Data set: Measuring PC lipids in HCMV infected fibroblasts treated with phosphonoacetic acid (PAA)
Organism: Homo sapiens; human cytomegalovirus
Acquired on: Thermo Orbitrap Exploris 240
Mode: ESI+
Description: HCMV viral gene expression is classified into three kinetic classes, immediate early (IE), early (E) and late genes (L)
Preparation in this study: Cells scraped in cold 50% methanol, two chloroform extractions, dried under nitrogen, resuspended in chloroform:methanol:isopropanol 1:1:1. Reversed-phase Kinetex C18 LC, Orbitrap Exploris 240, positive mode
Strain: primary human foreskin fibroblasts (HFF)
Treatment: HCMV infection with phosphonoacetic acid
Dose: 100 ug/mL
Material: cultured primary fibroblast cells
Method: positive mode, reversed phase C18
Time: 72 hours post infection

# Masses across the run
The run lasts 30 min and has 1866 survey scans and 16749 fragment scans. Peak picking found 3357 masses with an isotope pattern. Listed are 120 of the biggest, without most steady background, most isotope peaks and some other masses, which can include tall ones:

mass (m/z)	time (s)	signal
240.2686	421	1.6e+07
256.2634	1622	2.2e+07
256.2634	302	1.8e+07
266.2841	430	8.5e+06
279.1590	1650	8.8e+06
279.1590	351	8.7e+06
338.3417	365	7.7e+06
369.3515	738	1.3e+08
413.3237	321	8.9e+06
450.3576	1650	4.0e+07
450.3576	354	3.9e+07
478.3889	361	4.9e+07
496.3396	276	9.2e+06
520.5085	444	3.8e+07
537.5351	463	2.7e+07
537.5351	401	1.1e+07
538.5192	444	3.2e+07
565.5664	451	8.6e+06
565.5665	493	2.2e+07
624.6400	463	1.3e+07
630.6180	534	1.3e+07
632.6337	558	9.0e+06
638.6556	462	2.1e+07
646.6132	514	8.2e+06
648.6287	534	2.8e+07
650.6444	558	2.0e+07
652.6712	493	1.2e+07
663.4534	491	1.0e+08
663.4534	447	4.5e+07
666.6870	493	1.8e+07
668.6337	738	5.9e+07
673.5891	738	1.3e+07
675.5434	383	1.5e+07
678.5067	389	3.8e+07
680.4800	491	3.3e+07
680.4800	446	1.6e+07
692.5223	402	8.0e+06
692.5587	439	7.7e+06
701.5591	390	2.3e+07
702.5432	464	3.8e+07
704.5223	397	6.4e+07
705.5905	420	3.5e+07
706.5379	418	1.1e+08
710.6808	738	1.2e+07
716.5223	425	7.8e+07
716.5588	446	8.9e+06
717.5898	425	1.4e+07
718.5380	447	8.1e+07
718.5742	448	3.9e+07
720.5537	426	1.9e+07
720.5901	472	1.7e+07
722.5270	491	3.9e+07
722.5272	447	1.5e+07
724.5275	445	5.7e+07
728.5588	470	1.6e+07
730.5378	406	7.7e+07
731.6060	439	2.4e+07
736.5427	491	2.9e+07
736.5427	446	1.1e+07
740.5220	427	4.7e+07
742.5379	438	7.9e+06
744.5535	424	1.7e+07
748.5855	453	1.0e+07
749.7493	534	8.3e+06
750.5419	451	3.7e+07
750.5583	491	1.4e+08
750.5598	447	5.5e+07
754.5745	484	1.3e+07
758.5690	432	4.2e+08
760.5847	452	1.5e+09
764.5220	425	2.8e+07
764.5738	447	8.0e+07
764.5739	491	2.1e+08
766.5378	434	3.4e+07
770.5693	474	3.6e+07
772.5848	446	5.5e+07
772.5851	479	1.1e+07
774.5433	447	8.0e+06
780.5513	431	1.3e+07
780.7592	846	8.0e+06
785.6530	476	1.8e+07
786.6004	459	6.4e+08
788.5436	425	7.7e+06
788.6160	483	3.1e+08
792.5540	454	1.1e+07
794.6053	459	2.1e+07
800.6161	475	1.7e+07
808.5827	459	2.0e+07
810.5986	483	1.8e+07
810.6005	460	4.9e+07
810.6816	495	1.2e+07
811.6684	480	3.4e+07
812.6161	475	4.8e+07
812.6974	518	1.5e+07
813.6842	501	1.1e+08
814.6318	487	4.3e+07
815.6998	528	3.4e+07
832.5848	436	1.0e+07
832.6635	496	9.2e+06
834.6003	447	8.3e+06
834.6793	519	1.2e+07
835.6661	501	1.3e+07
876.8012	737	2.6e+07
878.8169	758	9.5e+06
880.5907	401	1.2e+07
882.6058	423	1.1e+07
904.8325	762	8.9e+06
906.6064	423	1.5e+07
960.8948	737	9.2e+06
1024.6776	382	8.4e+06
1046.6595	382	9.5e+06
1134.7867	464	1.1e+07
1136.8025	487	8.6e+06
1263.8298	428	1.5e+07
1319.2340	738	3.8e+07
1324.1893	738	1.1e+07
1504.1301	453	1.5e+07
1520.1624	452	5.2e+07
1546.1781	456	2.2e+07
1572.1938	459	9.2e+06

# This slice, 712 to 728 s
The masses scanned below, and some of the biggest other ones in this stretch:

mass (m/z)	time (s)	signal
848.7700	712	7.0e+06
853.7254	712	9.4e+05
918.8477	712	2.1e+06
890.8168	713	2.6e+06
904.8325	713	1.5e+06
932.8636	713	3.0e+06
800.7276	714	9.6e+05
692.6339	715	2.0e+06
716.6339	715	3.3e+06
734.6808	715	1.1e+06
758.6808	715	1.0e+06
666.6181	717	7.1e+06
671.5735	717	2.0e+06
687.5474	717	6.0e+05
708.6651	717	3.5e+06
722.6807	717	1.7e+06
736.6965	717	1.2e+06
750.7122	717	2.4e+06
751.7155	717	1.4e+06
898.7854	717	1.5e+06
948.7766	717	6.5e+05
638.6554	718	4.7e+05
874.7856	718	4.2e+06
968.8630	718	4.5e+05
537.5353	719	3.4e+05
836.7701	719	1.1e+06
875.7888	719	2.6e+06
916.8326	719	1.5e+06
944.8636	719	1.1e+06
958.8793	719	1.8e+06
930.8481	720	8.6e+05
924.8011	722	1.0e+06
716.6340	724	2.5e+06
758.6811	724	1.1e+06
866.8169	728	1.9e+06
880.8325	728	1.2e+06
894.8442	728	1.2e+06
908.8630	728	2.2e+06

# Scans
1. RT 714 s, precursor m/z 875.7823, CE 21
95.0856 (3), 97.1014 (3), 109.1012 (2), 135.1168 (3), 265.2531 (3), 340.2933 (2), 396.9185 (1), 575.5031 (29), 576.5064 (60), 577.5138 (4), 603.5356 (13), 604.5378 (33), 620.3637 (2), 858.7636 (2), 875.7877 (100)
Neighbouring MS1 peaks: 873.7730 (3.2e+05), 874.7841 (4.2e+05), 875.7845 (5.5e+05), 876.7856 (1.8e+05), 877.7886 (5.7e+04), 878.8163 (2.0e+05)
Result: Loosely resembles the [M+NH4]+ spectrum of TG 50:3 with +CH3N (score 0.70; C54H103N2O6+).

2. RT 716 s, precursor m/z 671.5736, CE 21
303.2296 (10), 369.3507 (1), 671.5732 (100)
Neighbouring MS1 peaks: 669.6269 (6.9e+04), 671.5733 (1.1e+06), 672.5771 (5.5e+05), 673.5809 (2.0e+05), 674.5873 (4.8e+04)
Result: Tentatively the lipid CE 18:2 (C45H76O2, [M+Na]+). Estimated probability 0.66.
Annotated peaks:
- 303.2296 C18H32NaO2+
- 369.3507 C27H45+
- 671.5732 precursor

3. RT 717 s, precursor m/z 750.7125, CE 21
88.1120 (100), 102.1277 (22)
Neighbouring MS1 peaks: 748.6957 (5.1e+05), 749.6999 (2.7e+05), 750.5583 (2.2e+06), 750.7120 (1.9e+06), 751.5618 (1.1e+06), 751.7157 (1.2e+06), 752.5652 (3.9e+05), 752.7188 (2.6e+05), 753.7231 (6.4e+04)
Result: Tentative composition C51H92NO2+. Estimated probability 0.76. The spectrum may be mixed.

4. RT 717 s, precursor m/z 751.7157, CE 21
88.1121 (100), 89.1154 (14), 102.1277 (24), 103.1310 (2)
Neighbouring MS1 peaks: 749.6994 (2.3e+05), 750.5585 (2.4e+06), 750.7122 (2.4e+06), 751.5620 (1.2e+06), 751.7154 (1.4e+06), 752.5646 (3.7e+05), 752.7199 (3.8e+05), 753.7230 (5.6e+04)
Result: Tentative composition C51H92NO2+. What was isolated is the M+1 isotope of that ion. Estimated probability 0.74.

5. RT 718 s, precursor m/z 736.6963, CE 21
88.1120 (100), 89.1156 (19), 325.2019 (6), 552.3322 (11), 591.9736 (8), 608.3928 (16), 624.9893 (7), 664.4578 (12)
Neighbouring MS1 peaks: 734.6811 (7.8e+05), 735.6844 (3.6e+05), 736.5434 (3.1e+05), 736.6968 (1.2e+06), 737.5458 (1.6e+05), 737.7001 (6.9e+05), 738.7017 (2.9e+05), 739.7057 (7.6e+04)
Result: Tentative composition C50H90NO2+. Estimated probability 0.70.

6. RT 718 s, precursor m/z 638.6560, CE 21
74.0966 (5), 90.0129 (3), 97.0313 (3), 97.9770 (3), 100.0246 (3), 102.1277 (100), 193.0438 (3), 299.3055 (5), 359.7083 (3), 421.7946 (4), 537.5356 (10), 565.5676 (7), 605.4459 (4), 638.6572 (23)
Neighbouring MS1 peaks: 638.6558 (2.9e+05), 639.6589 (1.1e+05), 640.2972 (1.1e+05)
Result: Tentative formulas, best first: C40H84N3O2+ 0.58. Assuming C40H84N3O2+: assigned ions: 565.5676 C36H73N2O2+, 537.5356 C34H69N2O2+, 299.3055 C18H39N2O+, 102.1277 C6H16N+, 74.0966 C4H12N+.

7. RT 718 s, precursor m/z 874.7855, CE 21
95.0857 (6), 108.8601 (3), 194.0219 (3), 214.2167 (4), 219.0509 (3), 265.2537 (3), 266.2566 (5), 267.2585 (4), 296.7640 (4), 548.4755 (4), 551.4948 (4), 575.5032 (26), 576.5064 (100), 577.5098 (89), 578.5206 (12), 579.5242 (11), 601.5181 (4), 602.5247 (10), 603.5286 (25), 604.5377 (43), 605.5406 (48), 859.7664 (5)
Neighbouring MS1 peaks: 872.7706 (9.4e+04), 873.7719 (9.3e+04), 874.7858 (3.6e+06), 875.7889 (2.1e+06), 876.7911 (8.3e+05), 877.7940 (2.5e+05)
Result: The ion is C55H104NO6+.

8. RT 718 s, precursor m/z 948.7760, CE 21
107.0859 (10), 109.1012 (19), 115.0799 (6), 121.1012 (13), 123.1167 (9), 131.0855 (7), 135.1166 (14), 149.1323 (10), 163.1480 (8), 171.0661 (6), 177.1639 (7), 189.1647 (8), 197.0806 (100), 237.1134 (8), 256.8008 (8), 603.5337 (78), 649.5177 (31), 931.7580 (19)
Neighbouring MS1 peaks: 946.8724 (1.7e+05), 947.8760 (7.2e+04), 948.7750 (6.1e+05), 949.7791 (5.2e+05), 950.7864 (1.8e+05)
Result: Not annotated.

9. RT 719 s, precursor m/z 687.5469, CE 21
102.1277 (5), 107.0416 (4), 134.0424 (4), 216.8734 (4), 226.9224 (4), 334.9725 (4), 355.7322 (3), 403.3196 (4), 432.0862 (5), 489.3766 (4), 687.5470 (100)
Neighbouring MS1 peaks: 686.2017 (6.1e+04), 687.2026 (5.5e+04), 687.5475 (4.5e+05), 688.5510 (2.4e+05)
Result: Comes out with scan 2, and the two masses fit one molecule, C45H76O2, as [M+Na]+ there and [M+K]+ here. So this ion is probably C45H76KO2+.

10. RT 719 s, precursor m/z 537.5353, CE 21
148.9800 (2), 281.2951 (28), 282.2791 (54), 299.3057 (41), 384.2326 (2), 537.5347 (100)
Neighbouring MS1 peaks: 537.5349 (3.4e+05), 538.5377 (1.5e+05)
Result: Tentatively N-[2-(hexadecanoylamino)ethyl]hexadecanamide, CCCCCCCCCCCCCCCC(=O)NCCNC(=O)CCCCCCCCCCCCCCC or a related isomer (C34H68N2O2, [M+H]+). Estimated probability 0.51.
Annotated peaks:
- 281.2951 C18H37N2+
- 282.2791 C18H36NO+
- 299.3057 C18H39N2O+
- 537.5347 precursor
Possible structures for C34H68N2O2 [M+H]+ (probability):
- N-[2-(hexadecanoylamino)ethyl]hexadecanamide, CCCCCCCCCCCCCCCC(=O)NCCNC(=O)CCCCCCCCCCCCCCC (40%)
- not listed (60%)

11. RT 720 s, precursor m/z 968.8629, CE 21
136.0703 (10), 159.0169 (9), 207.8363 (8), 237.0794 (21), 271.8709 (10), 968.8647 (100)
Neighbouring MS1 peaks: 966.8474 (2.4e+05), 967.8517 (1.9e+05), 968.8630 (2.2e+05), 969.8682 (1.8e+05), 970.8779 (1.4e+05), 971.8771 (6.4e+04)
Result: Tentative composition C62H114NO6+. This scan alone may not settle the call.

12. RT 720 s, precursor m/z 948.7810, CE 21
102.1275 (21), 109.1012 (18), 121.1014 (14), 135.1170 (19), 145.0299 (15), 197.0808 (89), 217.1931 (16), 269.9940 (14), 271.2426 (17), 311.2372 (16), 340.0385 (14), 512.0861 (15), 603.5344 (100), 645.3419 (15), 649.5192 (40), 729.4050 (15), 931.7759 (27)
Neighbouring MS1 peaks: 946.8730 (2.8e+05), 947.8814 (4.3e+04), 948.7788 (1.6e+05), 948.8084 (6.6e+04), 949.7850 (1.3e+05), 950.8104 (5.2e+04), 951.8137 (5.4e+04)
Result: Unknown.

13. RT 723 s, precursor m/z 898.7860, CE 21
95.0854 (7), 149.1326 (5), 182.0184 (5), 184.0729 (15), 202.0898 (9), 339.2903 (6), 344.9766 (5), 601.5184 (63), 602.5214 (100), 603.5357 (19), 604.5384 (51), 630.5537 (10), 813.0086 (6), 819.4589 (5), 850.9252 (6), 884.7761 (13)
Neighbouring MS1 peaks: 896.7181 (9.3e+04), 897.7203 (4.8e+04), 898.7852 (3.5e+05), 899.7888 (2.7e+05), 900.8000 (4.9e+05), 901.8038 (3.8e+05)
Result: The ion is C57H104NO6+.

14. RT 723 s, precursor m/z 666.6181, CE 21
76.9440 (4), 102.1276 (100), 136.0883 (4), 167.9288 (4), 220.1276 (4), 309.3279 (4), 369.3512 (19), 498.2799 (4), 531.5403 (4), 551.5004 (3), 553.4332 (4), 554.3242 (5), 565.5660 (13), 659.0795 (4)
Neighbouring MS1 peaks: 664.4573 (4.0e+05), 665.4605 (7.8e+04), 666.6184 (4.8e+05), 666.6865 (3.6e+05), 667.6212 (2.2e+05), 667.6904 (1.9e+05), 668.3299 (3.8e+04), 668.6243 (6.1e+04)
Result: Elutes with scan 2, and together they fit one molecule, C45H76O2, as [M+Na]+ there and [M+NH4]+ here. The ion is then C45H80NO2+.
Annotated peaks:
- 369.3512 C27H45+

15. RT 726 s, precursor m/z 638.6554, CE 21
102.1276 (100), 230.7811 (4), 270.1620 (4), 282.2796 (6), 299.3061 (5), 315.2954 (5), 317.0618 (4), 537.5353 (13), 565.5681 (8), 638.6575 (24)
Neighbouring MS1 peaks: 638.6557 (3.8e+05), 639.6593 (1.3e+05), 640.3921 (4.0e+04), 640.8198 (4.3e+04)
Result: Tentative formulas, best first: C40H84N3O2+ 0.61. Assuming C40H84N3O2+: fragment formulas: 565.5681 C36H73N2O2+, 537.5353 C34H69N2O2+, 299.3061 C18H39N2O+, 282.2796 C18H36NO+, 102.1276 C6H16N+.

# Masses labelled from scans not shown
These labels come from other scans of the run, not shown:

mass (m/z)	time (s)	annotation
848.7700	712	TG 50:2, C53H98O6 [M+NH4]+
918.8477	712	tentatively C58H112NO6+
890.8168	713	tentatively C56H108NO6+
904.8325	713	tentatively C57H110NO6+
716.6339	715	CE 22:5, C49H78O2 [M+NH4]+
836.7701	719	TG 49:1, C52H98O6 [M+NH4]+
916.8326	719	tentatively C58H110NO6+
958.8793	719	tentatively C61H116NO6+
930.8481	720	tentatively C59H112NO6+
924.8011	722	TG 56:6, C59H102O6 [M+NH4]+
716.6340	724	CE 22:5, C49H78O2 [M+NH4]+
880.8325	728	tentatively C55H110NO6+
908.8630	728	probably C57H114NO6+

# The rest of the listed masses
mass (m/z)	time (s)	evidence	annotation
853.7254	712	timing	probably [M+Na]+ of the molecule that gives 848.7700 (TG 50:2)
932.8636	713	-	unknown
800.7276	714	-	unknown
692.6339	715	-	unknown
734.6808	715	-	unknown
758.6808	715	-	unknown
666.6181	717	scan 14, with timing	probably [M+NH4]+ of the molecule that gives 671.5735 (tentatively CE 18:2)
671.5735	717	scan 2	tentatively CE 18:2, C45H76O2 [M+Na]+
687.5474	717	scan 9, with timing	probably [M+K]+ of the molecule that gives 671.5735 (tentatively CE 18:2)
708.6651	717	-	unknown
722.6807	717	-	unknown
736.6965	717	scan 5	tentatively C50H90NO2+
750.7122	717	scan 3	tentatively C51H92NO2+ (the spectrum may be mixed)
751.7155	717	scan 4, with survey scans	probably an isotope peak of 750.7122
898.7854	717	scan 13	probably C57H104NO6+
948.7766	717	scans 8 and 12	unknown
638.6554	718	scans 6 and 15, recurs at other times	unknown (perhaps background, or a peak's tail)
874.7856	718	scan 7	probably C55H104NO6+
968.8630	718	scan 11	tentatively C62H114NO6+
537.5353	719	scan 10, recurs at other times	tentatively N-[2-(hexadecanoylamino)ethyl]hexadecanamide or an isomer, C34H68N2O2 [M+H]+, usually a lab contaminant (perhaps background, or a peak's tail)
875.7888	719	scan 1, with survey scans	probably an isotope peak of 874.7856
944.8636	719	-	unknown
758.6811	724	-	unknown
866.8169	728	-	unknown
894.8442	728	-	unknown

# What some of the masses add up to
- At 712 s, 2 masses probably come from one molecule, TG 50:2 (C53H98O6): 848.7700 [M+NH4]+ and 853.7254 [M+Na]+.
- At 717 s, 3 masses probably come from one molecule, tentatively CE 18:2 (C45H76O2): 671.5735 [M+Na]+, 666.6181 [M+NH4]+ and 687.5474 [M+K]+.